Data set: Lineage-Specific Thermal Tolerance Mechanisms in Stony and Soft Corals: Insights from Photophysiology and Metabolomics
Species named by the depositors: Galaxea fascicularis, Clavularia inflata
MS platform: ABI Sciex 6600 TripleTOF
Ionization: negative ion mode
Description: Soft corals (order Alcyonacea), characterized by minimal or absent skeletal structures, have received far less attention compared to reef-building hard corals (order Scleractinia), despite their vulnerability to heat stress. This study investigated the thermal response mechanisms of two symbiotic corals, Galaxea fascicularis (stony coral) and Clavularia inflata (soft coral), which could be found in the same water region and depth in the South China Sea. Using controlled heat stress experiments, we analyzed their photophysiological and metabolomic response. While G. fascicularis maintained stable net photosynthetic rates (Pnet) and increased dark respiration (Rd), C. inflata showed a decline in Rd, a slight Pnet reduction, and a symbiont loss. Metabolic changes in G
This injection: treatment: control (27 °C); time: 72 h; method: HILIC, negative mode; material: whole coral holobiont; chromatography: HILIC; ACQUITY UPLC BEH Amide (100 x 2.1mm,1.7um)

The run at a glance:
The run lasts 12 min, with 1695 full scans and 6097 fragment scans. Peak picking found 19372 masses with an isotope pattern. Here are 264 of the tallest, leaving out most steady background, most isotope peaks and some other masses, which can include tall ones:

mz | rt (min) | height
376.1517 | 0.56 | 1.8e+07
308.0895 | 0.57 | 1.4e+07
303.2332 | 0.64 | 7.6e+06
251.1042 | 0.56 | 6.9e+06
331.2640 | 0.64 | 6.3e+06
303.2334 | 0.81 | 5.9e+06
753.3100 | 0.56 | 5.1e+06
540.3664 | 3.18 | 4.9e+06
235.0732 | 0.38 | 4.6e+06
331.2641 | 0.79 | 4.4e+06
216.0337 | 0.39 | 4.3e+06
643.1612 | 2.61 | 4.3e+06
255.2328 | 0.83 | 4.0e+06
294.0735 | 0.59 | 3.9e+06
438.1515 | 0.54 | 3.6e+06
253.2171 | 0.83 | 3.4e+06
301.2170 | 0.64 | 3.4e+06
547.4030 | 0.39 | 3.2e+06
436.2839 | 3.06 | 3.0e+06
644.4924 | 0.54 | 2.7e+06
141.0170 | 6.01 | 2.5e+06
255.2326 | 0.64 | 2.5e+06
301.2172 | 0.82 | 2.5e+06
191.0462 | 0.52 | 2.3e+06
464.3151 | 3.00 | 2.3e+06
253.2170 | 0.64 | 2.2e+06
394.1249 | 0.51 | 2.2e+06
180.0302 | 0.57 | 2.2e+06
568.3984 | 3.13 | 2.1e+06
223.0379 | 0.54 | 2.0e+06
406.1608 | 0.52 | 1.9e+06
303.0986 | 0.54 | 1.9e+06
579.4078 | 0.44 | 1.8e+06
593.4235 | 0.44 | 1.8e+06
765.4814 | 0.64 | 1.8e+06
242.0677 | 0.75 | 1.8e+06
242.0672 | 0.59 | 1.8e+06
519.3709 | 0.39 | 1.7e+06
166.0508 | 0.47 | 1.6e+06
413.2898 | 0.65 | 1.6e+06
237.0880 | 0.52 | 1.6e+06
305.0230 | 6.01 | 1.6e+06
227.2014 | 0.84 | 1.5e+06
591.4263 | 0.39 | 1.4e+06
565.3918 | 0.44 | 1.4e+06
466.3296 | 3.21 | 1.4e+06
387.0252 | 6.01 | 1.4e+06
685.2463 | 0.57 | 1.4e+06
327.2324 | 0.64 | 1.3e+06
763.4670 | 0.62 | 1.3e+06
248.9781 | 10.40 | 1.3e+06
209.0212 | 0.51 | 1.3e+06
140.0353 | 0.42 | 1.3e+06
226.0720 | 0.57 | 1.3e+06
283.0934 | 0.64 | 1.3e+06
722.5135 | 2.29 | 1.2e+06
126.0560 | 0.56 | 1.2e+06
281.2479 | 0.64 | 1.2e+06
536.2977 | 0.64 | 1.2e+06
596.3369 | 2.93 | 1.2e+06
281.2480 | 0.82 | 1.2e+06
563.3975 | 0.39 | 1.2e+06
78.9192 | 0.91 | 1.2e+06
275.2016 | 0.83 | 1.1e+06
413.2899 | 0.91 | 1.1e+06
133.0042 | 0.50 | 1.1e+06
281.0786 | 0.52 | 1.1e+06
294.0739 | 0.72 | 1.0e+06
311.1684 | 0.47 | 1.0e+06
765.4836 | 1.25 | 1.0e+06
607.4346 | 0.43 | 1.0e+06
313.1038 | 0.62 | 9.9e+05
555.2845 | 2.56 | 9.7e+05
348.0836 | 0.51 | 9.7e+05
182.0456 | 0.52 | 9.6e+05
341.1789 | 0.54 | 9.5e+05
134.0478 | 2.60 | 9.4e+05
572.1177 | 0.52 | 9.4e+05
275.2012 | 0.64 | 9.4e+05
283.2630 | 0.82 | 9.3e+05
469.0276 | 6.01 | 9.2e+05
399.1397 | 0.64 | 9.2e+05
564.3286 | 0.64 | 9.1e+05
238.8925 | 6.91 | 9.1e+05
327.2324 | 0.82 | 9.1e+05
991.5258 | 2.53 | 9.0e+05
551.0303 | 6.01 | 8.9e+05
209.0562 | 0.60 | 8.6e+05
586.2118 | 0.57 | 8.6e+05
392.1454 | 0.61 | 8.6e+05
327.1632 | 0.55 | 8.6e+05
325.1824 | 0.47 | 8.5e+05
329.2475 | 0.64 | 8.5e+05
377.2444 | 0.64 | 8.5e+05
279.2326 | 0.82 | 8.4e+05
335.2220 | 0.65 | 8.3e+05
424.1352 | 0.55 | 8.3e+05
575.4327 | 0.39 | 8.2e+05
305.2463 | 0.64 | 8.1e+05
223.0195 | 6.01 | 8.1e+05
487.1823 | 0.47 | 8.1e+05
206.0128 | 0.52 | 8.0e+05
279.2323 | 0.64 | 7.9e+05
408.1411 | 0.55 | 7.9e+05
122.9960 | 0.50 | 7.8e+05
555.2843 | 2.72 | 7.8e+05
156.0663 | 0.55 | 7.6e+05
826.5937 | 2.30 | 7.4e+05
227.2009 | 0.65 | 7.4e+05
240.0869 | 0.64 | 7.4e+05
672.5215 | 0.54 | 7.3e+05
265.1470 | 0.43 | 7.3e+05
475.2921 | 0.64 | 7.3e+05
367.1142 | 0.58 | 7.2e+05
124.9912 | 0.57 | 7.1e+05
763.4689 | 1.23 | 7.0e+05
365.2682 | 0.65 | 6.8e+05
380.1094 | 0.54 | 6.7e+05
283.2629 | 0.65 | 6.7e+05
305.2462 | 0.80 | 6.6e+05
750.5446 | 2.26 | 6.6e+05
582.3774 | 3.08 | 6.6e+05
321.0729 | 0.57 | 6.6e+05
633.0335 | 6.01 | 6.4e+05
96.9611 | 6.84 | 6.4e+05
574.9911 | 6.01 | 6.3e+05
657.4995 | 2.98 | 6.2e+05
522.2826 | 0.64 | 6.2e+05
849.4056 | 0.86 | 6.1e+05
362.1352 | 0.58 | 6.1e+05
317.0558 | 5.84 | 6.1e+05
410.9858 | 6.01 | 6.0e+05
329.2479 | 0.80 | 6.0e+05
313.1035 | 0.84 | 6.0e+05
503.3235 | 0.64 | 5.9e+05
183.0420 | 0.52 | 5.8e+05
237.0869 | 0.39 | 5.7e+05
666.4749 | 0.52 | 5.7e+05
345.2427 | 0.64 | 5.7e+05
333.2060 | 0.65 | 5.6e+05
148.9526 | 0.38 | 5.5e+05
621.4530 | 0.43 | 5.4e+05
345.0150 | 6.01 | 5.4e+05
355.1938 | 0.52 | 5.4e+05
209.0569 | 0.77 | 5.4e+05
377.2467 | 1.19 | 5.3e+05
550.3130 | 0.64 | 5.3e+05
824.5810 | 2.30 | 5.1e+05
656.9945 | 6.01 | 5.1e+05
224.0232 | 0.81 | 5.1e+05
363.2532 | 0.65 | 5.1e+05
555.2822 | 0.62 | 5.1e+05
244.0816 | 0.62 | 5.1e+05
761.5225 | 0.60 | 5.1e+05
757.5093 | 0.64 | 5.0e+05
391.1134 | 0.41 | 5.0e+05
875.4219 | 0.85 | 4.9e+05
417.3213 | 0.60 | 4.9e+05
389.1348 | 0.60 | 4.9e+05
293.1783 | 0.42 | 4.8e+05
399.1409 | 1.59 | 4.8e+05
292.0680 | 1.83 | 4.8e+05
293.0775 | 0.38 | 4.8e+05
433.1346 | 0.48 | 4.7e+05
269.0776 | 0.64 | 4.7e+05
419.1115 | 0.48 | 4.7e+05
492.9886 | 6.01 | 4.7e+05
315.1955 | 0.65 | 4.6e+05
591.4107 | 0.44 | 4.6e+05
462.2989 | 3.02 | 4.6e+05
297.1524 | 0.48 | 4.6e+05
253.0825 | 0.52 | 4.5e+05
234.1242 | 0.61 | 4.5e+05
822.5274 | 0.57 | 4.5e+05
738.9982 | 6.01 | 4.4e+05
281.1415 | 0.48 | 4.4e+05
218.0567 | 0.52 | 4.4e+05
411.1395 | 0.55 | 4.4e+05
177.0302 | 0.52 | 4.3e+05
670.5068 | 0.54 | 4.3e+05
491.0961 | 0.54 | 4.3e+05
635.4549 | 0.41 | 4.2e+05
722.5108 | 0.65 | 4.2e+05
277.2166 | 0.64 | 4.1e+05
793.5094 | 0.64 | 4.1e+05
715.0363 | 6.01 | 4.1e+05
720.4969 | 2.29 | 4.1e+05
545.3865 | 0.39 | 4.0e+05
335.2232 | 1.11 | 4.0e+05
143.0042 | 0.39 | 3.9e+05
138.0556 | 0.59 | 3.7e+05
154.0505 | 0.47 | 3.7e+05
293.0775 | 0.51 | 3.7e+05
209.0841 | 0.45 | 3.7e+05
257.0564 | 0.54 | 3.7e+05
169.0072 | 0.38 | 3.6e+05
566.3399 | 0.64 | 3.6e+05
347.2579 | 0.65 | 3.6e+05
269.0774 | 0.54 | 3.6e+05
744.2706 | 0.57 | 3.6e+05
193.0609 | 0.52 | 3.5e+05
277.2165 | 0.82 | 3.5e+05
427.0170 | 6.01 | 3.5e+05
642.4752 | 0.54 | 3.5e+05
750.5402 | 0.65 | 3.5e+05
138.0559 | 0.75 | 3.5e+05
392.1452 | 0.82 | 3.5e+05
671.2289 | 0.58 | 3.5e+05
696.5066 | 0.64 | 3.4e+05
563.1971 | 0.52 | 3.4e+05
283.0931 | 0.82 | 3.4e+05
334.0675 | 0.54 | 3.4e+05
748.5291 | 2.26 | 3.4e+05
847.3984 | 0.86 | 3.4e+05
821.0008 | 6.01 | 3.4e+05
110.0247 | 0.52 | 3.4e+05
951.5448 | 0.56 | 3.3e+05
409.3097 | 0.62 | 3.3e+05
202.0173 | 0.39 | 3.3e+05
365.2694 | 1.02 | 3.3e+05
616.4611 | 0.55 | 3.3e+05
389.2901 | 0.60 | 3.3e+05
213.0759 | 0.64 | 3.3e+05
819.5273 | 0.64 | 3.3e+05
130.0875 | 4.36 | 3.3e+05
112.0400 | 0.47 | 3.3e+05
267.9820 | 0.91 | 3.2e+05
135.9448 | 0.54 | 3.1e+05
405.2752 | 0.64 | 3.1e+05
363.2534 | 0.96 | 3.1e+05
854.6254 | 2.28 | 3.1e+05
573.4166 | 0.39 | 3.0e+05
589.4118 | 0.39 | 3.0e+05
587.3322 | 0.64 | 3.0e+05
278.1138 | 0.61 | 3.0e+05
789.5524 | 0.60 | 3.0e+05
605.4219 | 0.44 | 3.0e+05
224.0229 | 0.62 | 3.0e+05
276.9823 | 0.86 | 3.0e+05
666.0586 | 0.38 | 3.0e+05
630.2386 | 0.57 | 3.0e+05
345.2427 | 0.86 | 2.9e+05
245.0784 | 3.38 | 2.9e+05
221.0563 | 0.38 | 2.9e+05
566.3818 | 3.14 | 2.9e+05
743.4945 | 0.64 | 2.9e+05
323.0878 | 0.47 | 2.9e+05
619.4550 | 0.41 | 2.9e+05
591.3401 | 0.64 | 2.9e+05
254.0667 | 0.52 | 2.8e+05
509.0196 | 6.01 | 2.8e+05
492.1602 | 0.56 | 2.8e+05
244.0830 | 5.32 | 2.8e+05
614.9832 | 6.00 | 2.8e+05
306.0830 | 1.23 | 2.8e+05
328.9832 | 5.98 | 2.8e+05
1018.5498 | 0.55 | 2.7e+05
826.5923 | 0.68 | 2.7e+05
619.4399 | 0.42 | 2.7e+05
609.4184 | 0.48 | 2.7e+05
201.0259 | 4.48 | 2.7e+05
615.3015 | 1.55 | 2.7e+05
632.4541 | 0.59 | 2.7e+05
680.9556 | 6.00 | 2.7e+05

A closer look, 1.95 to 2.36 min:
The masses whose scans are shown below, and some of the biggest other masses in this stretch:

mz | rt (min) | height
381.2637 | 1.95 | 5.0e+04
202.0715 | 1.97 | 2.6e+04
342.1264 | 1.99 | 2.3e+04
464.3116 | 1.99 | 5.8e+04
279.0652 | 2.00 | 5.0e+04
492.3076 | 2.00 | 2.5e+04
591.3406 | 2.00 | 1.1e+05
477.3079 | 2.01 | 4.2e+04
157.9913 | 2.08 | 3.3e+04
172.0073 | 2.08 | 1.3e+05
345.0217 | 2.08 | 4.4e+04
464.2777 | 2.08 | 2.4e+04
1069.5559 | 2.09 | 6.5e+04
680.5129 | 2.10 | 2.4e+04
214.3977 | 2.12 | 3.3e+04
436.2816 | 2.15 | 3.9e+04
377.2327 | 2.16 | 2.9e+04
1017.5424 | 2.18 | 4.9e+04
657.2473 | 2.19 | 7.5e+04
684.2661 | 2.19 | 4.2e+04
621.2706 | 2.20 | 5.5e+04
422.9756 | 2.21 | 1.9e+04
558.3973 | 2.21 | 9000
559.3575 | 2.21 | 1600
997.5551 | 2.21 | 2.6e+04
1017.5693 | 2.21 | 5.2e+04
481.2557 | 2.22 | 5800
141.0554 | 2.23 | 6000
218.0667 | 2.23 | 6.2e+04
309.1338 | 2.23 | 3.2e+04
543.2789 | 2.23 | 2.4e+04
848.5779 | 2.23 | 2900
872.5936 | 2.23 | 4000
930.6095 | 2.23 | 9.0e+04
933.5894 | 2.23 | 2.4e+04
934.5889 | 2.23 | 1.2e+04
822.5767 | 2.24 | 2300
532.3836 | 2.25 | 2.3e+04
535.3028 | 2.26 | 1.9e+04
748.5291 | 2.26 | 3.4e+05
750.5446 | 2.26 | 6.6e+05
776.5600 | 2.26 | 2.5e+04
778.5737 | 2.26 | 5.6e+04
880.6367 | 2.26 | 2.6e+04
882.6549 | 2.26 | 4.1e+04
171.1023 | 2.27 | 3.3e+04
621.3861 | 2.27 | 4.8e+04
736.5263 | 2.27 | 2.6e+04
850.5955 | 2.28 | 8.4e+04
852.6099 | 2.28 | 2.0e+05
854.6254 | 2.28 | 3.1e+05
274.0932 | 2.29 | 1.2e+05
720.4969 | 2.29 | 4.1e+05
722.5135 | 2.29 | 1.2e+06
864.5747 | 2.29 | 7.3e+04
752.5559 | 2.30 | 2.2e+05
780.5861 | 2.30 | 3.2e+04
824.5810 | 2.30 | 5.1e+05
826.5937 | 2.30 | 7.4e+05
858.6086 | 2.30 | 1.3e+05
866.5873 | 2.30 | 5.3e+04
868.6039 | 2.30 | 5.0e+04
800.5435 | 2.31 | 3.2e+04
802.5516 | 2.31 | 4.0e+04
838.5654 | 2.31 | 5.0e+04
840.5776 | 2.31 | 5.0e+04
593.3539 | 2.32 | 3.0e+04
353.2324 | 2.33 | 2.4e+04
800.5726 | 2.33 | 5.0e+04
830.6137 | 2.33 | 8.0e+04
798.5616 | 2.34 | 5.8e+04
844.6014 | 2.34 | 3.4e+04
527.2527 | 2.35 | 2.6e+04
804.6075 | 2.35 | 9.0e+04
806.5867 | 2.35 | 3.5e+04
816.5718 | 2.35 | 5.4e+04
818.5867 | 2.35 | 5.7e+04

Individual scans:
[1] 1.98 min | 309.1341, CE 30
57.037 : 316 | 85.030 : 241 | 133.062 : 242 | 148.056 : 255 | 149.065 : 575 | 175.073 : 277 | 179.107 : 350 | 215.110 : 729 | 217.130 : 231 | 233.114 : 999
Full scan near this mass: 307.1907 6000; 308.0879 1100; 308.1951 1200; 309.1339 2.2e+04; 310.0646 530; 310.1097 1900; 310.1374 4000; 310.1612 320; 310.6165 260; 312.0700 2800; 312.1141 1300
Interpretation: C16H21O6-; most likely C16H22O6 as [M-H]-. No structure assigned. Much of the strong signal is not assigned to this ion.

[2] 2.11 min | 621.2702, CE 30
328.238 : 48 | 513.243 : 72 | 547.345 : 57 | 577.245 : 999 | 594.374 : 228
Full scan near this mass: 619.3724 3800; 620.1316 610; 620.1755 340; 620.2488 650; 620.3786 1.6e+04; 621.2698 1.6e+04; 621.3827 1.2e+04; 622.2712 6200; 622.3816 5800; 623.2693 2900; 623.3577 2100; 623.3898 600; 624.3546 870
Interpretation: Tentative formulas, best first: C35H41O10-, score 0.22.

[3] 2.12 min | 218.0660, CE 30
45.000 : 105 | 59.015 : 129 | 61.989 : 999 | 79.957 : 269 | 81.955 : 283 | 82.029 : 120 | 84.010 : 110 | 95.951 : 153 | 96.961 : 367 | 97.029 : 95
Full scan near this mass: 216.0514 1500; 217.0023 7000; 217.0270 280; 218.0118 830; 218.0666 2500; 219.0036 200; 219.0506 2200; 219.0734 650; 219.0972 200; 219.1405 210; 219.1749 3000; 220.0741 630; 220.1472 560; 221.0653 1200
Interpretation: The ion is C8H12NO6-. Likely class: Carboxylic acids and derivatives. This scan alone may not settle the call.
Peak assignments:
- m/z 45.000 CHO2-
- m/z 59.015 C2H3O2-
- m/z 82.029 C4H4NO-
- m/z 84.010 C3H2NO2-
- m/z 97.029 C5H5O2-

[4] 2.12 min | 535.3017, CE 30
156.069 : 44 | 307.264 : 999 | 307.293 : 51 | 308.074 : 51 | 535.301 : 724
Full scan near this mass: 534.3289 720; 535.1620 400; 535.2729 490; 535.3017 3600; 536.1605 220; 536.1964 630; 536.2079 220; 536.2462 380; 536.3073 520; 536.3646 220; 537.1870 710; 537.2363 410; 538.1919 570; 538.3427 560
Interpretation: A weak lead: LPG 20:2, C26H49O9P, [M-H]-.
Peak assignments:
- m/z 307.264 C20H35O2-
- m/z 535.301 C26H48O9P- (precursor)

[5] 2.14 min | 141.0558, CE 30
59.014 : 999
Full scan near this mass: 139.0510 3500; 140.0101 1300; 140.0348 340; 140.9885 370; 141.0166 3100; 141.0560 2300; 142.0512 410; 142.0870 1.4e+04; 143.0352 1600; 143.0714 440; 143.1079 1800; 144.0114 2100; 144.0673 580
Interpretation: C7H9O3-; most likely C7H10O3 as [M-H]-. No structure assigned. The spectrum may be mixed.
Peak assignments:
- m/z 59.014 C2H3O2-

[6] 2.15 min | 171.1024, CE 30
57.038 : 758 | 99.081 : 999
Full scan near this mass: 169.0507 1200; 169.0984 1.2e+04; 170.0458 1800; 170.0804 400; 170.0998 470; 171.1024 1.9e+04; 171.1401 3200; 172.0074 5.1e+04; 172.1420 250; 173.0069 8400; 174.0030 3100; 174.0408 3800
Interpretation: The ion is C9H15O3-. This scan alone may not settle the call.
Peak assignments:
- m/z 99.081 C6H11O-

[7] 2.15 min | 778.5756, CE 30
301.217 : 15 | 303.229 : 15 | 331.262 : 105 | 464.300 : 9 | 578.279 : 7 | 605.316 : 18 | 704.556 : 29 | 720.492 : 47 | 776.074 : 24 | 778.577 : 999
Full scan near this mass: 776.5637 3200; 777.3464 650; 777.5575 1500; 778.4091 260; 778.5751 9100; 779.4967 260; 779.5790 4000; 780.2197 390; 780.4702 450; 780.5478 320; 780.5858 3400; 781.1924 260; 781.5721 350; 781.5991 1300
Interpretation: C45H81NO7P-; most likely C45H82NO7P as [M-H]-. No structure assigned. Likely class: Glycerophospholipids.
Peak assignments:
- m/z 301.217 C20H29O2-
- m/z 303.229 C20H31O2-
- m/z 331.262 C22H35O2-
- m/z 720.492 C41H71NO7P-
- m/z 778.577 C45H81NO7P- (precursor)

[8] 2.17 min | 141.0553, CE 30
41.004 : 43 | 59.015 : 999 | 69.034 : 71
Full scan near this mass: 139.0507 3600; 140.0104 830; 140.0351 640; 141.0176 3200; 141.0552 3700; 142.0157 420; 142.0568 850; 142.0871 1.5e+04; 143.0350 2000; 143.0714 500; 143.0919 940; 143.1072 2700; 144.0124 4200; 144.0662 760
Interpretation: Small ions: 59.015 C2H3O2-.

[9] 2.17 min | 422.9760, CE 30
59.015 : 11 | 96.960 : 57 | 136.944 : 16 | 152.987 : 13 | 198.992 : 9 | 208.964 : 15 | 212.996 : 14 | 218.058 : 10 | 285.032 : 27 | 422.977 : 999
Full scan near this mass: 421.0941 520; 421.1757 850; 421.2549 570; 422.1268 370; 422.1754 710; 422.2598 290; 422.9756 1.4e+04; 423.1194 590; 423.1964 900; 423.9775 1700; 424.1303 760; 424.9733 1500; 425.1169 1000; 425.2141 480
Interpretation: Reads as inorganic or metal-containing ion.

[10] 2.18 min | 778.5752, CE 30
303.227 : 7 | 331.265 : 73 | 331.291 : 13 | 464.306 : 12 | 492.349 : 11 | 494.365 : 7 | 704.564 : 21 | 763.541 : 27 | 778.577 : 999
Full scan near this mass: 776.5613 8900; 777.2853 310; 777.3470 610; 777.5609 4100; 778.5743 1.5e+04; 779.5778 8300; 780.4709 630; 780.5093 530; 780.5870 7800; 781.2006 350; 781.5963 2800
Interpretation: C45H81NO7P-; most likely C45H82NO7P as [M-H]-. No structure assigned. Likely class: Glycerophospholipids.
Peak assignments:
- m/z 331.265 C22H35O2-
- m/z 492.349 C25H51NO6P-
- m/z 494.365 C25H53NO6P-
- m/z 778.577 C45H81NO7P- (precursor)

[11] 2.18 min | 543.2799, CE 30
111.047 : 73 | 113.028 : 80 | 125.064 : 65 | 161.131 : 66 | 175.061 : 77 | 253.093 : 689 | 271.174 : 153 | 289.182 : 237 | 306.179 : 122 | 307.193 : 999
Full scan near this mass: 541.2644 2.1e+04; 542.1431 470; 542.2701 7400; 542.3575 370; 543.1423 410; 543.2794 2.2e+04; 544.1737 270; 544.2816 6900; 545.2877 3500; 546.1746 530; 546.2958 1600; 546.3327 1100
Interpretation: Tentative composition C27H43O11-.
Peak assignments:
- m/z 111.047 C6H7O2-
- m/z 175.061 C7H11O5-
- m/z 253.093 C9H17O8-
- m/z 289.182 C18H25O3-
- m/z 307.193 C18H27O4-

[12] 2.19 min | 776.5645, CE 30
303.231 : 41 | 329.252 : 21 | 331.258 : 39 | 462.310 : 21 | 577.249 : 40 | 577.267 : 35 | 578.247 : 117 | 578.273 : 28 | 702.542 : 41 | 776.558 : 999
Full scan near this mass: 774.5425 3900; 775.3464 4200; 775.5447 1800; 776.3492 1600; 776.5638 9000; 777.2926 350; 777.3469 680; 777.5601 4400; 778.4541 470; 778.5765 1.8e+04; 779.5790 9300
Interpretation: Tentative composition C45H79NO7P-. This scan alone may not settle the call.

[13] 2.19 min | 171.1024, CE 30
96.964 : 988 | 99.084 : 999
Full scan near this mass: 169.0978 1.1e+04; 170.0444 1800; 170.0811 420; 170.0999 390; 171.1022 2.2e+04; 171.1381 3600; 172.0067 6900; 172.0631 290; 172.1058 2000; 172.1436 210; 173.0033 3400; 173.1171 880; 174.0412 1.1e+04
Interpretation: The ion is C9H15O3-. This scan alone may not settle the call. Much of the strong signal is not assigned to this ion.

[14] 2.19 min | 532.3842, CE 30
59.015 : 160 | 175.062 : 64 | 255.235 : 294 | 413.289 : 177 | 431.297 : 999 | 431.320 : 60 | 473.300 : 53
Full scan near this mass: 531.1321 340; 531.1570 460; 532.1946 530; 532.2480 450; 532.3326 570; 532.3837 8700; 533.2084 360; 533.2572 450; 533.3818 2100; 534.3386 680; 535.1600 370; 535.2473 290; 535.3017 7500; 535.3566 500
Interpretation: Small ions: 59.015 C2H3O2-. Tentative formulas, best first: C28H54NO8-, score 0.48.

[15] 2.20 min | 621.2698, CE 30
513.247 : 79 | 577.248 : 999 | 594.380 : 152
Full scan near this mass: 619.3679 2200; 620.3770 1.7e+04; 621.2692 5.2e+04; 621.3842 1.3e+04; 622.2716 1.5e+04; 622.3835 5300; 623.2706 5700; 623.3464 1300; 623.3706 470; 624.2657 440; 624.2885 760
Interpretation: Tentative formulas, best first: C35H41O10-, score 0.14.

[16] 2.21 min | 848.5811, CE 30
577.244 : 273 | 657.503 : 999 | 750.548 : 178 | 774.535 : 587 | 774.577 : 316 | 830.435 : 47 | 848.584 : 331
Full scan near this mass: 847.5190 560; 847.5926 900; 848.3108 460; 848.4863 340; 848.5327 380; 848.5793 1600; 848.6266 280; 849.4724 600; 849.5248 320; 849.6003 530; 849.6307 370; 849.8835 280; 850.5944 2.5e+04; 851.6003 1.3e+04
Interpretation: Tentative composition C46H84NNaO9P-. Another ion of the same compound would help confirm this. The spectrum may be mixed.
Peak assignments:
- m/z 774.577 C44H82NNaO6P-
- m/z 848.584 C46H84NNaO9P- (precursor)

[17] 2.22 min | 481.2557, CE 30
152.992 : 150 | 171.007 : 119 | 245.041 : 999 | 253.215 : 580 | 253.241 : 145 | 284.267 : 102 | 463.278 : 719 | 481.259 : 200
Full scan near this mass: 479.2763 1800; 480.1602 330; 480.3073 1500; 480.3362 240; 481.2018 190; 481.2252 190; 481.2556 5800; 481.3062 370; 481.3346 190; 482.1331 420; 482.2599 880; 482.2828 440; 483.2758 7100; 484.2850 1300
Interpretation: The ion is C22H42O9P-.

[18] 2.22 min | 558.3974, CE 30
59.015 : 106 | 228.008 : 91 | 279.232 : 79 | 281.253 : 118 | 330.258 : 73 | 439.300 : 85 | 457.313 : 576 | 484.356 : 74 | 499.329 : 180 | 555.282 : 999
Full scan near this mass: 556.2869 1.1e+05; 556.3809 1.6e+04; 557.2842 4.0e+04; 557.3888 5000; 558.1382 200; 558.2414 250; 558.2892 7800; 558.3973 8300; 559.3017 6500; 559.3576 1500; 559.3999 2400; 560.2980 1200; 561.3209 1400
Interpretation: Small ions: 59.015 C2H3O2-. The spectrum may be mixed.

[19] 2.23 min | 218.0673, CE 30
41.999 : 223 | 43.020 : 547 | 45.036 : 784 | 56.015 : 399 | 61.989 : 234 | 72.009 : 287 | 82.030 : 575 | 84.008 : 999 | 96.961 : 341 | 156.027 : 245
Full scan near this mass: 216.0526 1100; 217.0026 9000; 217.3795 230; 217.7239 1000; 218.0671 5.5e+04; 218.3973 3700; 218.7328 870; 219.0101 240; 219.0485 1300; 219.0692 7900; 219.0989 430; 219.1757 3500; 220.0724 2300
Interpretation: The ion is C8H12NO6-. Likely class: Carboxylic acids and derivatives.
Peak assignments:
- m/z 41.999 CNO-
- m/z 43.020 C2H3O-
- m/z 45.036 C2H5O-
- m/z 56.015 C2H2NO-
- m/z 72.009 C2H2NO2-
- m/z 82.030 C4H4NO-
- m/z 84.008 C3H2NO2-

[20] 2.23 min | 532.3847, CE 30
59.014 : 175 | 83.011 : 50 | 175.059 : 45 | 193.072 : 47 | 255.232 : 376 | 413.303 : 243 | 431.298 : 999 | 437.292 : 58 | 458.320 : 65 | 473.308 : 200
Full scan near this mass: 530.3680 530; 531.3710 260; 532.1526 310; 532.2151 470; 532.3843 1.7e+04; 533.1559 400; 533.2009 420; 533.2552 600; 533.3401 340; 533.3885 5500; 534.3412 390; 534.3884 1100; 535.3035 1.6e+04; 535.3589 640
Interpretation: Neutral losses: C3H9N to 473.308. Small ions: 59.014 C2H3O2-.

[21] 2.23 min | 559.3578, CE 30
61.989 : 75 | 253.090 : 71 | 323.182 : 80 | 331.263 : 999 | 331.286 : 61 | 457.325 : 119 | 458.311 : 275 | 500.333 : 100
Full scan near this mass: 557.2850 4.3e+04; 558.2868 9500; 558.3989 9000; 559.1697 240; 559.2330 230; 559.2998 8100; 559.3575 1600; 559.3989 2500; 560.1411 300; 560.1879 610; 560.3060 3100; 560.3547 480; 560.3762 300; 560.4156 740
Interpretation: Tentative formulas, best first: C28H51N2O9-, score 0.15. The spectrum may be mixed.

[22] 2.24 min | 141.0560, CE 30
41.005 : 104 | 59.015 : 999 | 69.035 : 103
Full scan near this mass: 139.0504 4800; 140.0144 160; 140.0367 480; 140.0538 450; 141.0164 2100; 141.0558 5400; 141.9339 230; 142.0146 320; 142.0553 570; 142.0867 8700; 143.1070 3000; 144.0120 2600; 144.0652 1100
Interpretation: C7H9O3-; most likely C7H10O3 as [M-H]-. No structure assigned.
Peak assignments:
- m/z 59.015 C2H3O2-
- m/z 69.035 C4H5O-

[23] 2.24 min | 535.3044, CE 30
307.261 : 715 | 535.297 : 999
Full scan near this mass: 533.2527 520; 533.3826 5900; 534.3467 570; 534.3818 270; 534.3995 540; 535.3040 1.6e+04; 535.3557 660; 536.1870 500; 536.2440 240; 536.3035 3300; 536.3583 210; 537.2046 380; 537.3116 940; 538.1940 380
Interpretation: Probably LPG 20:2, C26H49O9P, as [M-H]-.
Peak assignments:
- m/z 307.261 C20H35O2-
- m/z 535.297 C26H48O9P- (precursor)

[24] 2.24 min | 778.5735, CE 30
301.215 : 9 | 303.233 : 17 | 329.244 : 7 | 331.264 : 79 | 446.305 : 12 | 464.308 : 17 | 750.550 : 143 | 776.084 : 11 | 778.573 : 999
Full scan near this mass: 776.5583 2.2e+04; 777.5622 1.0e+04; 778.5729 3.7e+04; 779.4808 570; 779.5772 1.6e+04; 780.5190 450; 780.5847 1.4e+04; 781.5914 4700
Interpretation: C45H81NO7P-; most likely C45H82NO7P as [M-H]-. No structure assigned. Likely class: Glycerophospholipids.
Peak assignments:
- m/z 301.215 C20H29O2-
- m/z 303.233 C20H31O2-
- m/z 331.264 C22H35O2-
- m/z 446.305 C23H45NO5P-
- m/z 750.550 C43H77NO7P-
- m/z 778.573 C45H81NO7P- (precursor)

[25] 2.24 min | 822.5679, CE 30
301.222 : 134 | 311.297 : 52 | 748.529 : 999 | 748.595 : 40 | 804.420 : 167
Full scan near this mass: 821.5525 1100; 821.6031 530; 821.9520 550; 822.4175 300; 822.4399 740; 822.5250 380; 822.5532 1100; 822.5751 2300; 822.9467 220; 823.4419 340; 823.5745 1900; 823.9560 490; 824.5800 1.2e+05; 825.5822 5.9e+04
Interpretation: Tentative composition C46H81NO9P-. Another ion of the same compound would help confirm this. The spectrum may be mixed.
Peak assignments:
- m/z 311.297 C20H39O2-

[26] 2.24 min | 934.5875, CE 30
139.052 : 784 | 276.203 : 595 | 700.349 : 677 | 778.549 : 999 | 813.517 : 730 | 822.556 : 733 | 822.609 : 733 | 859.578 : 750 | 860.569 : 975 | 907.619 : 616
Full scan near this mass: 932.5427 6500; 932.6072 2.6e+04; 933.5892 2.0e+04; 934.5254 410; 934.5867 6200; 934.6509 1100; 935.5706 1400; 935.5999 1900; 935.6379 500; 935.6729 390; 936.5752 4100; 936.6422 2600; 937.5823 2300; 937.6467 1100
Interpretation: Tentative composition C51H85NO12P-. This scan alone may not settle the call.
Peak assignments:
- m/z 139.052 C4H12O3P-
- m/z 700.349 C34H55NO12P-

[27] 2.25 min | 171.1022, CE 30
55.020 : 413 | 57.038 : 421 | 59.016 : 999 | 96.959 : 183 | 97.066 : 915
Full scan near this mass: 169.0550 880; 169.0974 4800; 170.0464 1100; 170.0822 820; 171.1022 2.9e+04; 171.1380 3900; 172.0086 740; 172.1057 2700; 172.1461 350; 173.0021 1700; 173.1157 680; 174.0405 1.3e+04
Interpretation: The ion is C9H15O3-. Much of the strong signal is not assigned to this ion.

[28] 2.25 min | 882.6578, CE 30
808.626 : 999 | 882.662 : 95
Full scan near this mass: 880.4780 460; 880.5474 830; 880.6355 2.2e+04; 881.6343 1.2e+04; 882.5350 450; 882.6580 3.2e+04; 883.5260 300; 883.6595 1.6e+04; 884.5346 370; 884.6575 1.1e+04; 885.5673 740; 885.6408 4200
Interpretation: C50H93NO9P-; most likely C48H90NO7P as [M+CH3COO]-. No structure assigned. Likely class: Glycerophospholipids.

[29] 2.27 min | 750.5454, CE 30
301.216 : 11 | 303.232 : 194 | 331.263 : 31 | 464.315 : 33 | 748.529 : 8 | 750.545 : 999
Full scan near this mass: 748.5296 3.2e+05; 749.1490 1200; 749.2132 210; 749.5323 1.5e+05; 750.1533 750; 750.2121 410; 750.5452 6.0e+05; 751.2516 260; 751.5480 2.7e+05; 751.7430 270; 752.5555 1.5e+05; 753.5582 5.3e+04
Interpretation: [M-H]- of PE O-38:5, C43H78NO7P.
Peak assignments:
- m/z 301.216 C20H29O2-
- m/z 303.232 C20H31O2-
- m/z 331.263 C22H35O2-
- m/z 464.315 C23H47NO6P-
- m/z 750.545 C43H77NO7P- (precursor)

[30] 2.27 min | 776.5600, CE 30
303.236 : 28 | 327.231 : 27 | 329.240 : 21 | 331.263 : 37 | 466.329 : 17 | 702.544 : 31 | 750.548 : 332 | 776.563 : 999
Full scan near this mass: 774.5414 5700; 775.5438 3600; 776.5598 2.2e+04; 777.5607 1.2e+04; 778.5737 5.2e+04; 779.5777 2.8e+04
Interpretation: Tentative composition C45H79NO7P-. This scan alone may not settle the call.
Peak assignments:
- m/z 303.236 C20H31O2-
- m/z 331.263 C22H35O2-
- m/z 750.548 C43H77NO7P-
- m/z 776.563 C45H79NO7P- (precursor)

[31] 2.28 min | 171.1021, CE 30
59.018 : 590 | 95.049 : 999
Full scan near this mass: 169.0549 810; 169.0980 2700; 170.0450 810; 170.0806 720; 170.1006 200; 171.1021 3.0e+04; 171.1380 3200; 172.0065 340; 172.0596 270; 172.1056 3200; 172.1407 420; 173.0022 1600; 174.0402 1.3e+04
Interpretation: C9H15O3-; most likely C9H16O3 as [M-H]-. No structure assigned. This scan alone may not settle the call.
Peak assignments:
- m/z 95.049 C6H7O-
Ranked candidates for C9H16O3 [M-H]-:
- FA 9:1+1O, O=CCCCCCCCC(=O)O 35%
- 4-oxononanoic acid, CCCCCC(=O)CCC(=O)O 7%
- 8-oxo-nonanoic acid, CC(=O)CCCCCCC(=O)O 3%
- something else 55%

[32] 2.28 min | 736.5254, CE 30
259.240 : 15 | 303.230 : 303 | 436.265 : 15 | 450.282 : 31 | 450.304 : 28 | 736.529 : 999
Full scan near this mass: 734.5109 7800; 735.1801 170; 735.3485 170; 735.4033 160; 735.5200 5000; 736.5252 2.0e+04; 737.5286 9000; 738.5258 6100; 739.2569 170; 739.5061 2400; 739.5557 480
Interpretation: Tentative composition C42H75NO7P-.
Peak assignments:
- m/z 259.240 C19H31-
- m/z 303.230 C20H31O2-
- m/z 450.304 C22H45NO6P-
- m/z 736.529 C42H75NO7P- (precursor)

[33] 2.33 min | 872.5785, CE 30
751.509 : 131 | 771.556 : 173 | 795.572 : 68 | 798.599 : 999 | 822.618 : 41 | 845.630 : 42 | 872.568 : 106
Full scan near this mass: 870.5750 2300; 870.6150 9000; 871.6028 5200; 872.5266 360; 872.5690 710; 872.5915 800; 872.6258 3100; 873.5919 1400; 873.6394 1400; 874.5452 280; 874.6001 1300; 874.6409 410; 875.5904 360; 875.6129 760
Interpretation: Tentative composition C48H84NNaO9P-. Another ion of the same compound would help confirm this.

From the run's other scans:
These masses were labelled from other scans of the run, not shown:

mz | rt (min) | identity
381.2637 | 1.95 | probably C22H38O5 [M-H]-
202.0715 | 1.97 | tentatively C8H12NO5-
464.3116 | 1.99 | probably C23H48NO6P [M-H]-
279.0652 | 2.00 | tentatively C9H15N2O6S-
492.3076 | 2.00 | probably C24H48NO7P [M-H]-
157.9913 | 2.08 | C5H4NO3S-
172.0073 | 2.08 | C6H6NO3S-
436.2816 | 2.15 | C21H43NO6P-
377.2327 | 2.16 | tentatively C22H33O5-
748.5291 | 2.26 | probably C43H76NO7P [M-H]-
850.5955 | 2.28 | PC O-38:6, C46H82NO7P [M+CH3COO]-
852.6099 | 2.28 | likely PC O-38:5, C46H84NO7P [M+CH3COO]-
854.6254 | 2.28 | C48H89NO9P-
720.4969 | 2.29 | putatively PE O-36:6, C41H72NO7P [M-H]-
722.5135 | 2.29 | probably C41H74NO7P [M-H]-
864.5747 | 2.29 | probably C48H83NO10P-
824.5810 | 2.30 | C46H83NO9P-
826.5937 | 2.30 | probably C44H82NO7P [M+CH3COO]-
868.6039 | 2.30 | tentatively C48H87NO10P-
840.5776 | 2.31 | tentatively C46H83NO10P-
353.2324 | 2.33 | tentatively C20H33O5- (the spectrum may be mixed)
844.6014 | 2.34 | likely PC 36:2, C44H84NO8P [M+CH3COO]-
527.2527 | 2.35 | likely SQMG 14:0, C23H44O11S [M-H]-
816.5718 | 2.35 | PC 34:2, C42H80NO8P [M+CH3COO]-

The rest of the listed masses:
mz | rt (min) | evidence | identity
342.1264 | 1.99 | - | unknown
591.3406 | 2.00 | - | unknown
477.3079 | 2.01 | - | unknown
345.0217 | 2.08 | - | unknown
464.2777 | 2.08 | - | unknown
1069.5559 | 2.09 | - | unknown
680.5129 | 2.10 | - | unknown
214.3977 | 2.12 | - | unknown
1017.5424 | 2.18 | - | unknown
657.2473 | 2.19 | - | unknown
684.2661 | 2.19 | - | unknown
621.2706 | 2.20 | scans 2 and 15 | unknown
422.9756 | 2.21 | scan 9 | probably an inorganic or metal-containing ion
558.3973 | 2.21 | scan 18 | unknown
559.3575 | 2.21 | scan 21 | unknown
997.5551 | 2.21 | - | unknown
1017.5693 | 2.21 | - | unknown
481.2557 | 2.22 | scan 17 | probably C22H42O9P-
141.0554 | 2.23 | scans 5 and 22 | probably C7H10O3 [M-H]- (the spectrum may be mixed)
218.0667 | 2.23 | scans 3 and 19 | probably C8H12NO6-
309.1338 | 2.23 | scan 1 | probably C16H22O6 [M-H]- (the spectrum may be mixed)
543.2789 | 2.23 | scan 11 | tentatively C27H43O11-
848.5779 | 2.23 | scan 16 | tentatively C46H84NNaO9P- (the spectrum may be mixed)
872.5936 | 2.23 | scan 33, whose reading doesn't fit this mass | unknown
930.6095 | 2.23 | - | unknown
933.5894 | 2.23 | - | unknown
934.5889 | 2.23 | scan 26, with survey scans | probably an isotope peak of 933.5894, and not the ion that its scan alone suggests
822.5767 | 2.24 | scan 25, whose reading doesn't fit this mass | unknown
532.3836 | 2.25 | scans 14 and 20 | unknown
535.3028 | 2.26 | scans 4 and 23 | likely LPG 20:2, C26H49O9P [M-H]-
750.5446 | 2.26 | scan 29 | PE O-38:5, C43H78NO7P [M-H]-
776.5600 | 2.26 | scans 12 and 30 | tentatively C45H79NO7P-
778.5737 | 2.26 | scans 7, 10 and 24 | probably C45H82NO7P [M-H]-
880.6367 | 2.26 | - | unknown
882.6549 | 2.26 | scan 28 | probably C48H90NO7P [M+CH3COO]-
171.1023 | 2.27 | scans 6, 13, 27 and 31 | probably C9H16O3 [M-H]-
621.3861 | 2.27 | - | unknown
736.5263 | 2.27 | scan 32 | tentatively C42H75NO7P-
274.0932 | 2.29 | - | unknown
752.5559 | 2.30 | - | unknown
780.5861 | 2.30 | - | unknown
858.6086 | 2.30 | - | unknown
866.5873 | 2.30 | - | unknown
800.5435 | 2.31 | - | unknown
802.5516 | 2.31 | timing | probably [M+Cl]- of the molecule that gives 826.5937 (C44H82NO7P)
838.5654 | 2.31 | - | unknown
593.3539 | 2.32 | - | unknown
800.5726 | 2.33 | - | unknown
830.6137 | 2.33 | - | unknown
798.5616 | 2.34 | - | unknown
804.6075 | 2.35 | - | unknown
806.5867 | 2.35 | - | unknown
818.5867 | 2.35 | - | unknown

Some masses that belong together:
- At 2.30 min, 2 masses probably come from one molecule, C44H82NO7P: 826.5937 [M+CH3COO]- and 802.5516 [M+Cl]-.